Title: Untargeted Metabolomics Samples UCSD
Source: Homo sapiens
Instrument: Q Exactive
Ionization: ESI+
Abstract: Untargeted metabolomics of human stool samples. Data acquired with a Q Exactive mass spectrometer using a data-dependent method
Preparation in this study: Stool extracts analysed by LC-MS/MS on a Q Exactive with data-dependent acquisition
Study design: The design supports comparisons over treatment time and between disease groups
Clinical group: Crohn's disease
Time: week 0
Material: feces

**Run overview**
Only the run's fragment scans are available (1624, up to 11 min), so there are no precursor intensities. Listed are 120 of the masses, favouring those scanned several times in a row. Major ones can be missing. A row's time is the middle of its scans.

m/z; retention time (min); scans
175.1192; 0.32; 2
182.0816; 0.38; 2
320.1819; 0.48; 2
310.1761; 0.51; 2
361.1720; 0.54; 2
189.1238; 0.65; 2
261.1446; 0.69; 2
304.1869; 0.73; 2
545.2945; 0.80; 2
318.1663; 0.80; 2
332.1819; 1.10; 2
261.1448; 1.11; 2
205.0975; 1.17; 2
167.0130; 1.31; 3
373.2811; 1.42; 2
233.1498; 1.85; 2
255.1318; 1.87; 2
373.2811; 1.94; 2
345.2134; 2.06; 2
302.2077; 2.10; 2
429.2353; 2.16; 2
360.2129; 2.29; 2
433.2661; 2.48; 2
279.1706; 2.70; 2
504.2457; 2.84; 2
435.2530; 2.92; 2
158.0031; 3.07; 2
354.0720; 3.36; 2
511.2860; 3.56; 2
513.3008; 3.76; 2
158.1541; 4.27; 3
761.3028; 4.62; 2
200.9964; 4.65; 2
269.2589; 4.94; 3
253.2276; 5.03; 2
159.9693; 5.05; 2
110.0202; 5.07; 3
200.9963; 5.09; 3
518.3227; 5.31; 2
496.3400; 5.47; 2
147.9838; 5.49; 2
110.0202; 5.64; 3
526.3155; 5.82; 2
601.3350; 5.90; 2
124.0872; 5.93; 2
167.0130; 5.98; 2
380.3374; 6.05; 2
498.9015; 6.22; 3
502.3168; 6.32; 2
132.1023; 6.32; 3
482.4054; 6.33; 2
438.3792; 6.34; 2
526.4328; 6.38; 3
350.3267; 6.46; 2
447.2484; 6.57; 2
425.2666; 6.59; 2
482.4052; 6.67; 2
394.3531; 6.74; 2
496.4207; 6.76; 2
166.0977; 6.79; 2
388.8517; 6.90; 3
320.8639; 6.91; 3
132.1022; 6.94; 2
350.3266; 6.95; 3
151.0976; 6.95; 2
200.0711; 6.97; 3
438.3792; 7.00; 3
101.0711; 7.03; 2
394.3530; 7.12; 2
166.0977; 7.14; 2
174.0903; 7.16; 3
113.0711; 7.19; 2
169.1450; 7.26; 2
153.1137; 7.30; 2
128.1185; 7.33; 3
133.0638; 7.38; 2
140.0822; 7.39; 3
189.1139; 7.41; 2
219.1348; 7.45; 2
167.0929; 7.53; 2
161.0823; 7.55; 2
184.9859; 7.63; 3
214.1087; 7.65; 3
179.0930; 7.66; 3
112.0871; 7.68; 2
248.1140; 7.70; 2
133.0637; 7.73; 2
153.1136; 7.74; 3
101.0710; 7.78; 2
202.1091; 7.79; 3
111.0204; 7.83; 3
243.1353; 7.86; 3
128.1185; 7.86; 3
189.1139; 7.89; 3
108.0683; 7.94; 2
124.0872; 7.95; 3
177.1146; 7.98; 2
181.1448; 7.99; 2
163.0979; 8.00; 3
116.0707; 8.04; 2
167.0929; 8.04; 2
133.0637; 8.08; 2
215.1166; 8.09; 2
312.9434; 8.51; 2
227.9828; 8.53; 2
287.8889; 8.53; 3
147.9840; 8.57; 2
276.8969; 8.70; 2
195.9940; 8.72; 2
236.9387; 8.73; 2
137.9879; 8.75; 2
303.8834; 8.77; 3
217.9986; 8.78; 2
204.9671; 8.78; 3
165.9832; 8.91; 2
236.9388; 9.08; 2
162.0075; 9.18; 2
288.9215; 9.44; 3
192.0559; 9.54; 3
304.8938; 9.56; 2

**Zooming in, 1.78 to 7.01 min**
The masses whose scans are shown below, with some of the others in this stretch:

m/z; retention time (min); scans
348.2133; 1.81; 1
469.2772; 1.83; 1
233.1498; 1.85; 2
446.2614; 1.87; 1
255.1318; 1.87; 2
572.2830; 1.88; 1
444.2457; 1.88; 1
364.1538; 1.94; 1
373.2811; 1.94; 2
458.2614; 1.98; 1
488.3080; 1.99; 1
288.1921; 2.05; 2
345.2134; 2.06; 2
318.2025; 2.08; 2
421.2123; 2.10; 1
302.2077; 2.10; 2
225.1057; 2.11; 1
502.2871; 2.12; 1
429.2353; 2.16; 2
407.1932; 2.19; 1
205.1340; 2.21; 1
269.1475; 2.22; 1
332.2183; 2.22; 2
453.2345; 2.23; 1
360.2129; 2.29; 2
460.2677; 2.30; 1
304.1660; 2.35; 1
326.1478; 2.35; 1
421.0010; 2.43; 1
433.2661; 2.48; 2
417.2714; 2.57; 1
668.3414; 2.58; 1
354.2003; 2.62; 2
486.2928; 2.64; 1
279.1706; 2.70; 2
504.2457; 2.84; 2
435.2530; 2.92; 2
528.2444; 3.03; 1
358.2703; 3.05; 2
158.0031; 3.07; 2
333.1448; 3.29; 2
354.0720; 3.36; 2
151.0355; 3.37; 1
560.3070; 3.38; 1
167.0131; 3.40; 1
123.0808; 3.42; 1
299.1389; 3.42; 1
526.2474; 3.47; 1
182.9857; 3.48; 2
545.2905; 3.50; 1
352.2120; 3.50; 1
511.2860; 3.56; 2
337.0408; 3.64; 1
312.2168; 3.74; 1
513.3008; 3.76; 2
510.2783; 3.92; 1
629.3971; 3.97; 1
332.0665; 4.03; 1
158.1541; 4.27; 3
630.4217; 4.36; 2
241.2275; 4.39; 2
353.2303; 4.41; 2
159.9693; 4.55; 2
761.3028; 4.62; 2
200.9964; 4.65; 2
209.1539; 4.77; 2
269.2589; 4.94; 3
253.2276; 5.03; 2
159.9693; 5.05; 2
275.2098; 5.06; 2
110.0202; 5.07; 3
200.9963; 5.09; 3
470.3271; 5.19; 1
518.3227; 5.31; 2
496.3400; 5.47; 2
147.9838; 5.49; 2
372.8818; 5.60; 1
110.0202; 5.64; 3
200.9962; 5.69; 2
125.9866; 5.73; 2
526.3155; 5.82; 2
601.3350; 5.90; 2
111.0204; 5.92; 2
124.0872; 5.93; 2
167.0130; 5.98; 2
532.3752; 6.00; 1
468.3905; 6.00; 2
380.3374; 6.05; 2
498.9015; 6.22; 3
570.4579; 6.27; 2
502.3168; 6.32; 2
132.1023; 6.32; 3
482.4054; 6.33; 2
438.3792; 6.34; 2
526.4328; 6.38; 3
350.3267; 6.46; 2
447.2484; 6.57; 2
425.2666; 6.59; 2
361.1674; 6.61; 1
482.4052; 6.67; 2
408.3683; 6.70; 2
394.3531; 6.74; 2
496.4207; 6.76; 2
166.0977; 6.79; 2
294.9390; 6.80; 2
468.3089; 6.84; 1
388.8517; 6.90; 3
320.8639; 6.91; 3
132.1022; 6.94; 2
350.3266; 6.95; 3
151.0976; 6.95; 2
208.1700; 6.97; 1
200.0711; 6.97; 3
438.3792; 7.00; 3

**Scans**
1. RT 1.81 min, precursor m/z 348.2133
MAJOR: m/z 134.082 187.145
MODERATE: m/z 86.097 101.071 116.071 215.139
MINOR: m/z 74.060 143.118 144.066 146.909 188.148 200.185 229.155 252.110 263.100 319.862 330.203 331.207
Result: Ion C15H30N3O6+, likely [M+H]+ of C15H29N3O6; structure open. Confidence 0.99.
Annotated peaks:
  m/z 74.060 C3H8NO+
  m/z 86.097 C5H12N+
  m/z 101.071 C4H9N2O+
  m/z 116.071 C5H10NO2+
  m/z 134.082 C5H12NO3+
  m/z 143.118 C7H15N2O+
  m/z 187.145 C9H19N2O2+
  m/z 215.139 C10H19N2O3+
  m/z 229.155 C11H21N2O3+
  m/z 330.203 C15H28N3O5+

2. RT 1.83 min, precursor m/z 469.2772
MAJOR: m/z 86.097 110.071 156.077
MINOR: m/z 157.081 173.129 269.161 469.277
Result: Ion C21H37N6O6+, likely [M+H]+ of C21H36N6O6; structure open. Confidence 0.99. Likely class: Polypeptides.
Annotated peaks:
  m/z 86.097 C5H12N+
  m/z 110.071 C5H8N3+
  m/z 156.077 C6H10N3O2+
  m/z 173.129 C8H17N2O2+
  m/z 269.161 C12H21N4O3+
  m/z 469.277 C21H37N6O6+ (precursor)

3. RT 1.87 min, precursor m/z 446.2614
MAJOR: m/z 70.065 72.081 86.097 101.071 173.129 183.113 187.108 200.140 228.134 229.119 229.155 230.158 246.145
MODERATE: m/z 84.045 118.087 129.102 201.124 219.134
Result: Ion C19H36N5O7+, likely [M+H]+ of C19H35N5O7; structure open. Confidence 0.93.
Annotated peaks:
  m/z 70.065 C4H8N+
  m/z 72.081 C4H10N+
  m/z 84.045 C4H6NO+
  m/z 86.097 C5H12N+
  m/z 101.071 C4H9N2O+
  m/z 118.087 C5H12NO2+
  m/z 129.102 C6H13N2O+
  m/z 173.129 C8H17N2O2+
  m/z 183.113 C9H15N2O2+
  m/z 187.108 C8H15N2O3+
  m/z 200.140 C9H18N3O2+
  m/z 201.124 C9H17N2O3+
  m/z 219.134 C9H19N2O4+
  m/z 228.134 C10H18N3O3+
  m/z 229.119 C10H17N2O4+
  m/z 229.155 C11H21N2O3+
  m/z 246.145 C10H20N3O4+

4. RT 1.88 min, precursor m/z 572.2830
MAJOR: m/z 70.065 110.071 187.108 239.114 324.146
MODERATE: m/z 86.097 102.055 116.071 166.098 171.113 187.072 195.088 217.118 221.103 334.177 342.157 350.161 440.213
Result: Ion C27H38N7O7+, likely [M+H]+ of C27H37N7O7; structure open. Confidence 0.96. Likely class: Polypeptides.
Annotated peaks:
  m/z 70.065 C4H8N+
  m/z 86.097 C5H12N+
  m/z 102.055 C4H8NO2+
  m/z 110.071 C5H8N3+
  m/z 116.071 C5H10NO2+
  m/z 166.098 C8H12N3O+
  m/z 171.113 C8H15N2O2+
  m/z 187.072 C7H11N2O4+
  m/z 187.108 C8H15N2O3+
  m/z 195.088 C8H11N4O2+
  m/z 217.118 C9H17N2O4+
  m/z 221.103 C10H13N4O2+
  m/z 239.114 C10H15N4O3+
  m/z 334.177 C17H24N3O4+
  m/z 342.157 C17H20N5O3+
Structure candidates for C27H37N7O7 [M+H]+, most likely first:
  CC(NC(=O)C1CCCN1C(=O)C(Cc1ccccc1)NC(=O)C(NC(=O)C(N)Cc1cnc[nH]1)C(C)O)C(=O)O (in silico) 0.21
  other 0.79

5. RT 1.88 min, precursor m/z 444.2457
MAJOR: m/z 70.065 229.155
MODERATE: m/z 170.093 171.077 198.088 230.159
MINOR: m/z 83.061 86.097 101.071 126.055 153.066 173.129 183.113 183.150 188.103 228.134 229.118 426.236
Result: Ion C19H34N5O7+, likely [M+H]+ of C19H33N5O7; structure open. Confidence 0.97. Likely class: Polypeptides.
Annotated peaks:
  m/z 70.065 C4H8N+
  m/z 83.061 C4H7N2+
  m/z 86.097 C5H12N+
  m/z 126.055 C6H8NO2+
  m/z 170.093 C7H12N3O2+
  m/z 171.077 C7H11N2O3+
  m/z 173.129 C8H17N2O2+
  m/z 188.103 C7H14N3O3+
  m/z 198.088 C8H12N3O3+
  m/z 228.134 C10H18N3O3+
  m/z 229.155 C11H21N2O3+
  m/z 426.236 C19H32N5O6+

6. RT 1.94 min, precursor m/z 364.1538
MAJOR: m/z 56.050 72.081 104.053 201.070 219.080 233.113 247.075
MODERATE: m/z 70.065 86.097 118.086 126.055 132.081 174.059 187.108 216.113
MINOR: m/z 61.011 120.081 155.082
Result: Ion C14H26N3O6S+, likely [M+H]+ of C14H25N3O6S; structure open. Confidence 0.98.
Annotated peaks:
  m/z 56.050 C3H6N+
  m/z 61.011 C2H5S+
  m/z 70.065 C4H8N+
  m/z 72.081 C4H10N+
  m/z 86.097 C5H12N+
  m/z 104.053 C4H10NS+
  m/z 118.086 C5H12NO2+
  m/z 120.081 C8H10N+
  m/z 126.055 C6H8NO2+
  m/z 132.081 C9H10N+
  m/z 155.082 C7H11N2O2+
  m/z 174.059 C7H12NO2S+
  m/z 187.108 C8H15N2O3+
  m/z 201.070 C8H13N2O2S+
  m/z 216.113 C12H14N3O+
  m/z 219.080 C8H15N2O3S+
  m/z 233.113 C9H17N2O5+
  m/z 247.075 C9H15N2O4S+
Structure candidates for C14H25N3O6S [M+H]+, most likely first:
  Met-Asp-Val, CSCCC(N)C(=O)NC(CC(=O)O)C(=O)NC(C(=O)O)C(C)C 0.49
  other 0.51

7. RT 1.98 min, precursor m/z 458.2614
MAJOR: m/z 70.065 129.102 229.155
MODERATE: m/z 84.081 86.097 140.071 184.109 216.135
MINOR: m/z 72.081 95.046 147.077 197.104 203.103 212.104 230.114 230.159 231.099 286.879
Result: Ion C20H36N5O7+, likely [M+H]+ of C20H35N5O7; structure open. Confidence 0.73.
Annotated peaks:
  m/z 70.065 C4H8N+
  m/z 72.081 C4H10N+
  m/z 84.081 C5H10N+
  m/z 86.097 C5H12N+
  m/z 129.102 C6H13N2O+
  m/z 140.071 C7H10NO2+
  m/z 147.077 C5H11N2O3+
  m/z 184.109 C8H14N3O2+
  m/z 197.104 C8H13N4O2+
  m/z 203.103 C8H15N2O4+
  m/z 212.104 C9H14N3O3+
  m/z 216.135 C9H18N3O3+
  m/z 229.155 C11H21N2O3+
  m/z 230.114 C9H16N3O4+
Structure candidates for C20H35N5O7 [M+H]+, most likely first:
  CCC(C)C(NC(=O)C1CCCN1C(=O)C(CCC(N)=O)NC(=O)C(N)C(C)O)C(=O)O (in silico) 0.07
  CCC(C)C(NC(=O)C1CCCN1C(=O)C(NC(=O)C(N)CCC(N)=O)C(C)O)C(=O)O (in silico) 0.03
  other 0.90

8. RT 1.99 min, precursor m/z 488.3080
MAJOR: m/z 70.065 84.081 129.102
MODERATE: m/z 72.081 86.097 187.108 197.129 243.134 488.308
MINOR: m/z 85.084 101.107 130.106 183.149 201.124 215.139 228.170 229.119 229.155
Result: Ion C22H42N5O7+, likely [M+H]+ of C22H41N5O7; structure open. Confidence 0.96.
Annotated peaks:
  m/z 70.065 C4H8N+
  m/z 72.081 C4H10N+
  m/z 84.081 C5H10N+
  m/z 86.097 C5H12N+
  m/z 101.107 C5H13N2+
  m/z 129.102 C6H13N2O+
  m/z 183.149 C10H19N2O+
  m/z 187.108 C8H15N2O3+
  m/z 197.129 C10H17N2O2+
  m/z 201.124 C9H17N2O3+
  m/z 215.139 C10H19N2O3+
  m/z 228.170 C11H22N3O2+
  m/z 229.119 C10H17N2O4+
  m/z 229.155 C11H21N2O3+
  m/z 243.134 C11H19N2O4+
  m/z 488.308 C22H42N5O7+ (precursor)

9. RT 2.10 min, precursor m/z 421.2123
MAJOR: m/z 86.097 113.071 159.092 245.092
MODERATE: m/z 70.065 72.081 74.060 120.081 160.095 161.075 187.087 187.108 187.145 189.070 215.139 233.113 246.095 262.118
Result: Candidate ion formulas, none certain: C17H33N4O6S+, score 0.11. Low-mass fragments fit 159.092 C10H11N2+, 120.081 C8H10N+, 113.071 C5H9N2O+, 86.097 C5H12N+, 74.060 C3H8NO+, 72.081 C4H10N+, 70.065 C4H8N+.

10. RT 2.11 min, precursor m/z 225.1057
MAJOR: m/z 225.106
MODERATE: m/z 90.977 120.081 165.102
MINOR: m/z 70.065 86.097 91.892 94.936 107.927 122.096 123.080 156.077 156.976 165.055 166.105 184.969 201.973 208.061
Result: Low-mass fragments fit 165.102 C9H13N2O+, 156.077 C6H10N3O2+, 123.080 C8H11O+, 122.096 C8H12N+, 120.081 C8H10N+, 86.097 C5H12N+, 70.065 C4H8N+.

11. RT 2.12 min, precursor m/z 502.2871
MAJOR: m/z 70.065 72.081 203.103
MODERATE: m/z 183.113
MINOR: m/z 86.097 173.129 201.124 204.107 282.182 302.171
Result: Ion C22H40N5O8+, likely [M+H]+ of C22H39N5O8; structure open. Confidence 0.98. Likely class: Polypeptides.
Annotated peaks:
  m/z 70.065 C4H8N+
  m/z 72.081 C4H10N+
  m/z 86.097 C5H12N+
  m/z 173.129 C8H17N2O2+
  m/z 183.113 C9H15N2O2+
  m/z 203.103 C8H15N2O4+
  m/z 282.182 C14H24N3O3+
  m/z 302.171 C13H24N3O5+

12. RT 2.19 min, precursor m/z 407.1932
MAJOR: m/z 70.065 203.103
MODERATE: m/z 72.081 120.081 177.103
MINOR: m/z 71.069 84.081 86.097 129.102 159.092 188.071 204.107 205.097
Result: Ion C19H27N4O6+, likely [M+H]+ of C19H26N4O6; structure open. Confidence 0.98. Likely class: Polypeptides.
Annotated peaks:
  m/z 70.065 C4H8N+
  m/z 72.081 C4H10N+
  m/z 84.081 C5H10N+
  m/z 86.097 C5H12N+
  m/z 120.081 C8H10N+
  m/z 129.102 C6H13N2O+
  m/z 177.103 C10H13N2O+
  m/z 188.071 C11H10NO2+
  m/z 203.103 C8H15N2O4+
  m/z 205.097 C11H13N2O2+
Structure candidates for C19H26N4O6 [M+H]+, most likely first:
  NCC(=O)NC(Cc1ccccc1)C(=O)N1CCCC1C(=O)NC(CO)C(=O)O (in silico) 0.22
  other 0.78

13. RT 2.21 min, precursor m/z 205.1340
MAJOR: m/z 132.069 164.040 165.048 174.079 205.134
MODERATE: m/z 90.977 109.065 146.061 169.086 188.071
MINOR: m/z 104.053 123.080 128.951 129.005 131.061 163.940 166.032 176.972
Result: Losses from the precursor: C3H9N to 146.061. Low-mass fragments fit 131.061 C8H7N2+, 123.080 C8H11O+, 109.065 C7H9O+.

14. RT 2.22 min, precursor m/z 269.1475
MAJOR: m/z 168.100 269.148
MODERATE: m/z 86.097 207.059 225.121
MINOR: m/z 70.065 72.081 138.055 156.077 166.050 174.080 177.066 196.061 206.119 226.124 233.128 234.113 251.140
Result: Ion C11H22N2NaO4+, likely [M+Na]+ of C11H22N2O4; structure open. Confidence 0.92. Likely class: Carboxylic acids and derivatives. Another ion of the same compound would help confirm this.
Annotated peaks:
  m/z 70.065 C4H8N+
  m/z 72.081 C4H10N+
  m/z 86.097 C5H12N+
  m/z 138.055 C7H8NO2+
  m/z 168.100 C7H15NNaO2+
  m/z 225.121 C9H18N2NaO3+
  m/z 269.148 C11H22N2NaO4+ (precursor)

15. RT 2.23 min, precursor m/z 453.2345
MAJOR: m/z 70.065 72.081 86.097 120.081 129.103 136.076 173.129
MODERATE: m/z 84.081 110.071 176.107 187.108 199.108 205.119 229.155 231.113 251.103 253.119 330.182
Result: Ion formula C21H33N4O7+; adduct and structure open. Another ion of the same compound would help confirm this. Confidence 0.90.
Annotated peaks:
  m/z 70.065 C4H8N+
  m/z 72.081 C4H10N+
  m/z 84.081 C5H10N+
  m/z 86.097 C5H12N+
  m/z 110.071 C5H8N3+
  m/z 120.081 C8H10N+
  m/z 129.103 C6H13N2O+
  m/z 136.076 C8H10NO+
  m/z 173.129 C8H17N2O2+
  m/z 176.107 C11H14NO+
  m/z 187.108 C8H15N2O3+
  m/z 199.108 C9H15N2O3+
  m/z 205.119 C8H17N2O4+
  m/z 229.155 C11H21N2O3+
  m/z 231.113 C13H15N2O2+
  m/z 251.103 C12H15N2O4+
  m/z 253.119 C12H17N2O4+
  m/z 330.182 C18H24N3O3+

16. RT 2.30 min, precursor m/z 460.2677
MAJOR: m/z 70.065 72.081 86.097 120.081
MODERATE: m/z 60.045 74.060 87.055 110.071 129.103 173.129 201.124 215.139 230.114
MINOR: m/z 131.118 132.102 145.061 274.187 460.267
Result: Low-mass fragments fit 173.129 C8H17N2O2+, 145.061 C5H9N2O3+, 132.102 C6H14NO2+, 131.118 C6H15N2O+, 129.103 C6H13N2O+, 120.081 C8H10N+, 110.071 C5H8N3+, 87.055 C3H7N2O+, 86.097 C5H12N+, 74.060 C3H8NO+, 72.081 C4H10N+, 70.065 C4H8N+, 60.045 C2H6NO+.

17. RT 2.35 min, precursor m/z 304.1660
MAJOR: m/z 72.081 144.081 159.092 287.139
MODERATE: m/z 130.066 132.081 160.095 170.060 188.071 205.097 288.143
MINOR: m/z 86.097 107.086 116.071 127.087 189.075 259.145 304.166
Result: Likely Val-trp, CC(C)C(N)C(=O)NC(Cc1c[nH]c2ccccc12)C(=O)O or a close isomer (C16H21N3O3, [M+H]+). Confidence 0.73. Likely class: Carboxylic acids and derivatives.
Annotated peaks:
  m/z 72.081 C4H10N+
  m/z 86.097 C5H12N+
  m/z 107.086 C8H11+
  m/z 116.071 C5H10NO2+
  m/z 127.087 C6H11N2O+
  m/z 130.066 C9H8N+
  m/z 132.081 C9H10N+
  m/z 144.081 C10H10N+
  m/z 159.092 C10H11N2+
  m/z 170.060 C11H8NO+
  m/z 188.071 C11H10NO2+
  m/z 205.097 C11H13N2O2+
  m/z 259.145 C15H19N2O2+
  m/z 287.139 C16H19N2O3+
  m/z 304.166 C16H22N3O3+ (precursor)

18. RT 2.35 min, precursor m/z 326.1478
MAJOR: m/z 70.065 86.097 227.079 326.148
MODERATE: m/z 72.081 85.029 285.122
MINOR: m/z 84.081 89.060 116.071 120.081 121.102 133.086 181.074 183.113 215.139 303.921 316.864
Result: Appears at about the same time as scan 17, and the two masses fit one molecule, C16H21N3O3, as [M+H]+ there and [M+Na]+ here. Tentatively Val-trp, CC(C)C(N)C(=O)NC(Cc1c[nH]c2ccccc12)C(=O)O or a related isomer (C16H21N3O3, [M+Na]+). Confidence 0.56. Likely class: Carboxylic acids and derivatives. Another ion of the same compound would help confirm this.
Annotated peaks:
  m/z 70.065 C4H8N+
  m/z 72.081 C4H10N+
  m/z 84.081 C5H10N+
  m/z 85.029 C4H5O2+
  m/z 86.097 C5H12N+
  m/z 116.071 C5H10NO2+
  m/z 120.081 C8H10N+
  m/z 121.102 C9H13+
  m/z 181.074 C10H10N2Na+
  m/z 183.113 C9H15N2O2+
  m/z 215.139 C10H19N2O3+
  m/z 227.079 C11H12N2NaO2+
  m/z 285.122 C14H18N2NaO3+
  m/z 326.148 C16H21N3NaO3+ (precursor)

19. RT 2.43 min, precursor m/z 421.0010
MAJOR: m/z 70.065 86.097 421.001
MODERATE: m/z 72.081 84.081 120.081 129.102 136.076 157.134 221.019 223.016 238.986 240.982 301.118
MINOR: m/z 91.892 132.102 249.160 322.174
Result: Low-mass fragments fit 157.134 C8H17N2O+, 136.076 C8H10NO+, 132.102 C6H14NO2+, 129.102 C6H13N2O+, 120.081 C8H10N+, 86.097 C5H12N+, 84.081 C5H10N+, 72.081 C4H10N+, 70.065 C4H8N+.

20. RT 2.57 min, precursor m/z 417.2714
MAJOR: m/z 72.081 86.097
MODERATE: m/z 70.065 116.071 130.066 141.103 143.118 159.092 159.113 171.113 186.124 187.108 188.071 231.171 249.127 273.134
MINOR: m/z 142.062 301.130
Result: Ion C19H37N4O6+, likely [M+H]+ of C19H36N4O6; structure open. This scan alone may not settle the call. Confidence 0.78.
Annotated peaks:
  m/z 70.065 C4H8N+
  m/z 72.081 C4H10N+
  m/z 86.097 C5H12N+
  m/z 116.071 C5H10NO2+
  m/z 130.066 C9H8N+
  m/z 141.103 C7H13N2O+
  m/z 142.062 C5H8N3O2+
  m/z 143.118 C7H15N2O+
  m/z 159.092 C10H11N2+
  m/z 159.113 C7H15N2O2+
  m/z 171.113 C8H15N2O2+
  m/z 186.124 C8H16N3O2+
  m/z 187.108 C8H15N2O3+
  m/z 188.071 C11H10NO2+
  m/z 231.171 C11H23N2O3+
  m/z 273.134 C13H21O6+

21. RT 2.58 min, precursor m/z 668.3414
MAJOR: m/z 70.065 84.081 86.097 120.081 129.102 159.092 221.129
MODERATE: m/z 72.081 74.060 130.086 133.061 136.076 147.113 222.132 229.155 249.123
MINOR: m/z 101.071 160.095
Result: Tentative composition C33H46N7O8+. Another ion of the same compound would help confirm this. Confidence 0.58.
Annotated peaks:
  m/z 70.065 C4H8N+
  m/z 72.081 C4H10N+
  m/z 74.060 C3H8NO+
  m/z 84.081 C5H10N+
  m/z 86.097 C5H12N+
  m/z 101.071 C4H9N2O+
  m/z 120.081 C8H10N+
  m/z 129.102 C6H13N2O+
  m/z 130.086 C6H12NO2+
  m/z 133.061 C4H9N2O3+
  m/z 136.076 C8H10NO+
  m/z 147.113 C6H15N2O2+
  m/z 159.092 C10H11N2+
  m/z 221.129 C12H17N2O2+
  m/z 229.155 C11H21N2O3+
  m/z 249.123 C13H17N2O3+

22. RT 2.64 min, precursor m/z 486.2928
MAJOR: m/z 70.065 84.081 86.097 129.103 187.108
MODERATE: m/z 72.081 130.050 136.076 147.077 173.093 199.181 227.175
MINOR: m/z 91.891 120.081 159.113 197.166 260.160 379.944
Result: Ion C22H40N5O7+, likely [M+H]+ of C22H39N5O7; structure open. This scan alone may not settle the call. Confidence 0.88.
Annotated peaks:
  m/z 70.065 C4H8N+
  m/z 72.081 C4H10N+
  m/z 84.081 C5H10N+
  m/z 86.097 C5H12N+
  m/z 120.081 C8H10N+
  m/z 129.103 C6H13N2O+
  m/z 130.050 C5H8NO3+
  m/z 136.076 C8H10NO+
  m/z 147.077 C5H11N2O3+
  m/z 159.113 C7H15N2O2+
  m/z 173.093 C7H13N2O3+
  m/z 187.108 C8H15N2O3+
  m/z 197.166 C11H21N2O+
  m/z 199.181 C11H23N2O+
  m/z 227.175 C12H23N2O2+
  m/z 260.160 C11H22N3O4+

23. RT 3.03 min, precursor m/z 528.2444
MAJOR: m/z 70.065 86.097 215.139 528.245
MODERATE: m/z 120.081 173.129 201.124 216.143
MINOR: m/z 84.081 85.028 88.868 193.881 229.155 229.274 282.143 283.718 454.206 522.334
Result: Low-mass fragments fit 173.129 C8H17N2O2+, 120.081 C8H10N+, 86.097 C5H12N+, 85.028 C4H5O2+, 84.081 C5H10N+, 70.065 C4H8N+.

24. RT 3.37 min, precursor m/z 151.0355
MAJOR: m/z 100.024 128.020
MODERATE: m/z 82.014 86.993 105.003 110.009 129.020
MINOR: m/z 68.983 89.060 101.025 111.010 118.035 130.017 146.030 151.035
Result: Reads as magnesium adduct ion (MgC5H7N2O2+). Confidence 0.79.

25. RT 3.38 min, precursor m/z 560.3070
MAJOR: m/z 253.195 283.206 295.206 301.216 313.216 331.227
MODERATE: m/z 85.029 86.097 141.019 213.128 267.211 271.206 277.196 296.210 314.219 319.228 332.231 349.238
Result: Ion C27H46NO11+, likely [M+NH4]+ of C27H42O11; structure open. Confidence 0.89. Likely class: Steroids and steroid derivatives.
Annotated peaks:
  m/z 85.029 C4H5O2+
  m/z 141.019 C6H5O4+
  m/z 213.128 C15H17O+
  m/z 253.195 C19H25+
  m/z 267.211 C20H27+
  m/z 271.206 C19H27O+
  m/z 277.196 C21H25+
  m/z 283.206 C20H27O+
  m/z 295.206 C21H27O+
  m/z 301.216 C20H29O2+
  m/z 319.228 C20H31O3+
  m/z 331.227 C21H31O3+
  m/z 349.238 C21H33O4+
Structure candidates for C27H42O11 [M+NH4]+, most likely first:
  CC12CCC(OC3OC(C(=O)O)C(O)C(O)C3O)CC1CCC1C2C(O)CC2(C)C1CCC2(O)C(=O)CO 0.12
  Cortolone-3-glucuronide, CC12CC(OC3OC(C(=O)O)C(O)C(O)C3O)CCC1CCC1C2C(=O)CC2(C)C1CCC2(O)C(O)CO 0.09
  other 0.79

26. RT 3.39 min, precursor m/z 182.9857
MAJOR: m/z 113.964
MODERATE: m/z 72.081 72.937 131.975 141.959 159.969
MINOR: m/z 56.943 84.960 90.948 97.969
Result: Likely inorganic or metal-containing ion. Confidence 0.80.

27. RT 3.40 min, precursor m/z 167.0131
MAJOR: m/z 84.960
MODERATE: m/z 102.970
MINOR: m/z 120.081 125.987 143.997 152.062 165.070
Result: Likely inorganic or metal-containing ion. Confidence 0.80.

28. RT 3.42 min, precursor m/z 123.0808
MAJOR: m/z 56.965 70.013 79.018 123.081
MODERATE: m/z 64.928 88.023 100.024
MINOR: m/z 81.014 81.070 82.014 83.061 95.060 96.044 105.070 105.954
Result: Ion C8H11O+, likely [M+H]+ of C8H10O; structure open.

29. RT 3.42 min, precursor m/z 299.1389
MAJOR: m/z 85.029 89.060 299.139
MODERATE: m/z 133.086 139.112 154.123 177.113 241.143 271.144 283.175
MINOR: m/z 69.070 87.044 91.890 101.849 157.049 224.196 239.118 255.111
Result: Ion C17H19N2O3+, likely [M+H]+ of C17H18N2O3; structure open. This scan alone may not settle the call. Confidence 0.72.
Annotated peaks:
  m/z 69.070 C5H9+
  m/z 85.029 C4H5O2+
  m/z 87.044 C4H7O2+
  m/z 139.112 C9H15O+
  m/z 239.118 C15H15N2O+
  m/z 271.144 C16H19N2O2+
  m/z 299.139 C17H19N2O3+ (precursor)

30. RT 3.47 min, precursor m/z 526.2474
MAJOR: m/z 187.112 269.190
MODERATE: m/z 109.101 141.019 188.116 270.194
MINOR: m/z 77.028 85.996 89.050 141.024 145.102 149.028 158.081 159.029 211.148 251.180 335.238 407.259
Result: Low-mass fragments fit 158.081 C7H12NO3+, 145.102 C11H13+, 141.019 C6H5O4+, 109.101 C8H13+.

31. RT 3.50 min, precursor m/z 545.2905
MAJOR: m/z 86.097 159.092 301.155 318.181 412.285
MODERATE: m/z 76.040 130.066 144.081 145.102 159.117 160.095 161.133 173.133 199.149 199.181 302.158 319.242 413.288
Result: Low-mass fragments fit 173.133 C13H17+, 161.133 C12H17+, 159.117 C12H15+, 159.092 C10H11N2+, 145.102 C11H13+, 144.081 C10H10N+, 130.066 C9H8N+, 86.097 C5H12N+, 76.040 C2H6NO2+.

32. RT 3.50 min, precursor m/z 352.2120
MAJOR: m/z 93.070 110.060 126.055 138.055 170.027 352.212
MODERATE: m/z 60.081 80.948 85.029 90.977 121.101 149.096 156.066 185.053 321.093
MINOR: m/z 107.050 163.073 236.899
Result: Tentative composition C19H30NO5+. Confidence 0.79.
Annotated peaks:
  m/z 60.081 C3H10N+
  m/z 85.029 C4H5O2+
  m/z 93.070 C7H9+
  m/z 107.050 C7H7O+
  m/z 110.060 C6H8NO+
  m/z 121.101 C9H13+
  m/z 126.055 C6H8NO2+
  m/z 138.055 C7H8NO2+
  m/z 149.096 C10H13O+
  m/z 156.066 C7H10NO3+
  m/z 352.212 C19H30NO5+ (precursor)

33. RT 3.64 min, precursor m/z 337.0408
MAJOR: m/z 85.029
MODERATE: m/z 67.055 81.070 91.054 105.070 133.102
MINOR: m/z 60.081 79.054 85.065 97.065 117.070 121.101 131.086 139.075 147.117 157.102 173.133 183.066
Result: Ion C16H14KN2O2S+, likely [M+K]+ of C16H14N2O2S; structure open. Another ion of the same compound would help confirm this. Confidence 0.86.
Annotated peaks:
  m/z 67.055 C5H7+
  m/z 79.054 C6H7+
  m/z 81.070 C6H9+
  m/z 85.029 C4H5O2+
  m/z 85.065 C5H9O+
  m/z 91.054 C7H7+
  m/z 97.065 C6H9O+
  m/z 105.070 C8H9+
  m/z 117.070 C9H9+
  m/z 131.086 C10H11+
  m/z 139.075 C8H11O2+
  m/z 157.102 C12H13+

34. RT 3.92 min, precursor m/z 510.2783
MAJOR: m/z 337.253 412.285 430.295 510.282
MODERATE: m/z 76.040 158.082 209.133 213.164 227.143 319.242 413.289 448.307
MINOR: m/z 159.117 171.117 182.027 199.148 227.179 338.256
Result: Low-mass fragments fit 171.117 C13H15+, 159.117 C12H15+, 158.082 C7H12NO3+, 76.040 C2H6NO2+.

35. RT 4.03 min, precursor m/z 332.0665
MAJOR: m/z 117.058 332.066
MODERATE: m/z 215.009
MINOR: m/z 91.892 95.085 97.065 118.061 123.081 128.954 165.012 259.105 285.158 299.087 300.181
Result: Candidate ion formulas, none certain: C18H10N3O4+, score 0.09.

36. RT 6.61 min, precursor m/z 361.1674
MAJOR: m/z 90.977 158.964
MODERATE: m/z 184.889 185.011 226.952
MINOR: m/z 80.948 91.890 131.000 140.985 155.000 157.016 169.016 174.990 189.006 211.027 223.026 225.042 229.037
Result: Reads as iron adduct ion (FeC17H32NO2Na+). Confidence 0.51.

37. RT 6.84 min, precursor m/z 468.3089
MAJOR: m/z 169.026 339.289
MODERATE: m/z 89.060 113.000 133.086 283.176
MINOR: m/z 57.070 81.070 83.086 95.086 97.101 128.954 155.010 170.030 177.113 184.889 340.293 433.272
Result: Ion C22H47NO7P+, likely [M+NH4]+ of C22H43O7P; structure open. Confidence 0.77.
Annotated peaks:
  m/z 81.070 C6H9+
  m/z 83.086 C6H11+
  m/z 89.060 C4H9O2+
  m/z 95.086 C7H11+
  m/z 97.101 C7H13+
  m/z 113.000 CH6O4P+
  m/z 133.086 C6H13O3+
  m/z 155.010 C3H8O5P+
  m/z 169.026 C4H10O5P+
  m/z 177.113 C8H17O4+
  m/z 339.289 C21H39O3+
  m/z 433.272 C22H42O6P+
Structure candidates for C22H43O7P [M+NH4]+, most likely first:
  CCCCCCCCC=CCCCCCCCC(=O)OCC(O)COP(=O)(O)OC 0.22
  CCCCCCCCC=CCCCCCCCC(=O)OC(CO)COP(=O)(O)OC 0.16
  (2-methoxy-3-phosphonooxypropyl) (Z)-octadec-9-enoate, CCCCCCCCC=CCCCCCCCC(=O)OCC(COP(=O)(O)O)OC 0.05
  other 0.57

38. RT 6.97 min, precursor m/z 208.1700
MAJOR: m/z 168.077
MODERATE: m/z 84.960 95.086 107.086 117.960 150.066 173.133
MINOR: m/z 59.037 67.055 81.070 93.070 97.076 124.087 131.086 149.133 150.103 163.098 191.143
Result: Tentative composition C13H22NO+. Much of the strong signal is not assigned to this ion.

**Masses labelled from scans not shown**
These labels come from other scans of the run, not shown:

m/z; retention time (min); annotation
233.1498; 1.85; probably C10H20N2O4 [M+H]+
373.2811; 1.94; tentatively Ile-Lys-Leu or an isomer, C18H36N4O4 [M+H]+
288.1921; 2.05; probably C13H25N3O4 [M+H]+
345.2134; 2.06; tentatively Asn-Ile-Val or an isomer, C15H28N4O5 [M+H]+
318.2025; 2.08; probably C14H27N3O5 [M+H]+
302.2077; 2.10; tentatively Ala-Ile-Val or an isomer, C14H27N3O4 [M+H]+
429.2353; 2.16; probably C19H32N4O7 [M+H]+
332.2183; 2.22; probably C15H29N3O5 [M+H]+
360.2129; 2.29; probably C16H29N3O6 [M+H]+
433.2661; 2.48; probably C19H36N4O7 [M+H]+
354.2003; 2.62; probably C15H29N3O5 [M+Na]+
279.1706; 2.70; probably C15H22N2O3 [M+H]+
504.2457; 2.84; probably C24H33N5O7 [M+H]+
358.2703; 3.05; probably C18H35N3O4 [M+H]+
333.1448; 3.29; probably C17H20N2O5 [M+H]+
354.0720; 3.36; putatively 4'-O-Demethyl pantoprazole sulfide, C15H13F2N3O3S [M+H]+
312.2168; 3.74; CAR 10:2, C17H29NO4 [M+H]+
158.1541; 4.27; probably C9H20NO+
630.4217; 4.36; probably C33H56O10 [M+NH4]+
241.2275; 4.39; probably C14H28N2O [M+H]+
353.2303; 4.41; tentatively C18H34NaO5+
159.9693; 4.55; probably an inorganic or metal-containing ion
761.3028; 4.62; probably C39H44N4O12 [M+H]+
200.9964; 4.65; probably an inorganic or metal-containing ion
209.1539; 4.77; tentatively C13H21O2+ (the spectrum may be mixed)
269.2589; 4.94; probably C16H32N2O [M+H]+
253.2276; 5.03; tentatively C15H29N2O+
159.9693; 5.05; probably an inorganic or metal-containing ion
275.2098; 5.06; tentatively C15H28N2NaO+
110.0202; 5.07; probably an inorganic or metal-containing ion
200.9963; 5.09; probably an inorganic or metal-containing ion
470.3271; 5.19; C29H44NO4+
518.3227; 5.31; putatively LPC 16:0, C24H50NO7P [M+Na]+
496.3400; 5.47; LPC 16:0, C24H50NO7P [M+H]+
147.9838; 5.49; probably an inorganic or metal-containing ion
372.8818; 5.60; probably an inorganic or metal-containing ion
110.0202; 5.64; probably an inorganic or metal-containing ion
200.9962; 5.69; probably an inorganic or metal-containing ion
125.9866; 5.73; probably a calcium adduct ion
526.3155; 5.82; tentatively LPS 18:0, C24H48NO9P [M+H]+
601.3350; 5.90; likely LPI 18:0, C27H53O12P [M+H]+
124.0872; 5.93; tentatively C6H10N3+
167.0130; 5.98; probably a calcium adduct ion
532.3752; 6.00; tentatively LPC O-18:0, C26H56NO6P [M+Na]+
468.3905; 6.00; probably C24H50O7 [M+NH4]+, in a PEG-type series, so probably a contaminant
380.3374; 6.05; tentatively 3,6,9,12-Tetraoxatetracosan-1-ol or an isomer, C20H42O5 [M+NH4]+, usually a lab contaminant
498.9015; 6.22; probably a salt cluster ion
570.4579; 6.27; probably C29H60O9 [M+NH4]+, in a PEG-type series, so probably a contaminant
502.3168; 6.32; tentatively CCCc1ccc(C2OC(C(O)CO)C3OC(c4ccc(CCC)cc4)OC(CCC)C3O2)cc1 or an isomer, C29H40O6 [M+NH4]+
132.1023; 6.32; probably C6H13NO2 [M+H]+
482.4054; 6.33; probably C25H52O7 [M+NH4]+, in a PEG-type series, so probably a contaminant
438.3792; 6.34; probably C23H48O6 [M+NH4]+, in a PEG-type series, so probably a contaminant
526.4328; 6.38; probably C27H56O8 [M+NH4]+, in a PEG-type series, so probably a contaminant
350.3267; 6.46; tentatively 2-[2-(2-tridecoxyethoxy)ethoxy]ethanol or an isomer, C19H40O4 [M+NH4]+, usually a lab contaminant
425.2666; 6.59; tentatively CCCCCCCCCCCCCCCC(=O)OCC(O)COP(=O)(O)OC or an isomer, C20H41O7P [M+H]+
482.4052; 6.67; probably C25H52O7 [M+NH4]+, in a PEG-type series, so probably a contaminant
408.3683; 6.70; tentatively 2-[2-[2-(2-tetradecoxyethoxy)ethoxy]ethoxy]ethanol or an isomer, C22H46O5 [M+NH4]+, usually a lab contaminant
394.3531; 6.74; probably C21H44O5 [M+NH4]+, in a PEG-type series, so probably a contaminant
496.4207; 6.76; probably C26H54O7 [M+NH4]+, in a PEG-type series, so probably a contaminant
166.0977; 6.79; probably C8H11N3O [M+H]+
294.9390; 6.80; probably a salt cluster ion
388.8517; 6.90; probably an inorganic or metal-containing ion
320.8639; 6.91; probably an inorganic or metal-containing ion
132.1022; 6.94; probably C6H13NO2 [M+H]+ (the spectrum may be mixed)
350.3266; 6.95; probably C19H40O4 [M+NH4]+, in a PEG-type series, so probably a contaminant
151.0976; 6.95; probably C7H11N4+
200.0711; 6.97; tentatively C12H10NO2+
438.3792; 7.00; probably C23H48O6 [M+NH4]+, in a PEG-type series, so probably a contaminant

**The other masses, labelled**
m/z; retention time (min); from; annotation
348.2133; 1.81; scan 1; probably C15H29N3O6 [M+H]+
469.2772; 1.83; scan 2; probably C21H36N6O6 [M+H]+
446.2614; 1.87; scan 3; probably C19H35N5O7 [M+H]+
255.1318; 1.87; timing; probably [M+Na]+ of the molecule that gives 233.1498 (C10H20N2O4)
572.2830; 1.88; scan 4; probably C27H37N7O7 [M+H]+
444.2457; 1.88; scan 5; probably C19H33N5O7 [M+H]+
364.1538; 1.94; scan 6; probably C14H25N3O6S [M+H]+
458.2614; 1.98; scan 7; probably C20H35N5O7 [M+H]+
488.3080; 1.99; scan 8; probably C22H41N5O7 [M+H]+
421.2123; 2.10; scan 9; not assigned
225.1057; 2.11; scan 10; not assigned
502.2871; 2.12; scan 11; probably C22H39N5O8 [M+H]+
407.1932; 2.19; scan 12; probably C19H26N4O6 [M+H]+
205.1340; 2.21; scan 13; not assigned
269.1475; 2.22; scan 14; probably C11H22N2O4 [M+Na]+
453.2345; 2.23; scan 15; probably C21H33N4O7+
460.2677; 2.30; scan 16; not assigned
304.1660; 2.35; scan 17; likely Val-trp or an isomer, C16H21N3O3 [M+H]+
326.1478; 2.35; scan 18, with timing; probably [M+Na]+ of the molecule that gives 304.1660 (likely Val-trp or an isomer)
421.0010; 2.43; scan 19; not assigned
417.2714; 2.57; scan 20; probably C19H36N4O6 [M+H]+
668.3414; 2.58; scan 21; tentatively C33H46N7O8+
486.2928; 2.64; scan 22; probably C22H39N5O7 [M+H]+
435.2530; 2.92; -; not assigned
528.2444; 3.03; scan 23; not assigned
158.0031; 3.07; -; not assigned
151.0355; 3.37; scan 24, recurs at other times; probably a magnesium adduct ion (perhaps background, or a peak's tail)
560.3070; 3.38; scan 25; probably C27H42O11 [M+NH4]+
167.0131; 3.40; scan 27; probably an inorganic or metal-containing ion
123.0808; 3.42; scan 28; probably C8H10O [M+H]+
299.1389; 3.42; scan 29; probably C17H18N2O3 [M+H]+
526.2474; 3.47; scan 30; not assigned
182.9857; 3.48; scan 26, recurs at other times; probably an inorganic or metal-containing ion (perhaps background, or a peak's tail)
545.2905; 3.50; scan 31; not assigned
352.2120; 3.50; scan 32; tentatively C19H30NO5+
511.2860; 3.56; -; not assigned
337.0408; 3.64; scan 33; probably C16H14N2O2S [M+K]+
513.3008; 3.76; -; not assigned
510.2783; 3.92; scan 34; not assigned
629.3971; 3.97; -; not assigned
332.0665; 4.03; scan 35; not assigned
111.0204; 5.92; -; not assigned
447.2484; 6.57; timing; probably [M+Na]+ of the molecule that gives 425.2666 (tentatively CCCCCCCCCCCCCCCC(=O)OCC(O)COP(=O)(O)OC or an isomer)
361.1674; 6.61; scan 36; probably an iron adduct ion
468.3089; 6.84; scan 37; probably C22H43O7P [M+NH4]+
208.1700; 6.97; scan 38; tentatively C13H22NO+ (the spectrum may be mixed)

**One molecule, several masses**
- At 1.85 min, 2 masses probably come from one molecule, C10H20N2O4: 233.1498 [M+H]+ and 255.1318 [M+Na]+.
- At 2.35 min, 2 masses probably come from one molecule, likely Val-trp or an isomer (C16H21N3O3): 304.1660 [M+H]+ and 326.1478 [M+Na]+.
- At 6.59 min, 2 masses probably come from one molecule, tentatively CCCCCCCCCCCCCCCC(=O)OCC(O)COP(=O)(O)OC or an isomer (C20H41O7P): 425.2666 [M+H]+ and 447.2484 [M+Na]+.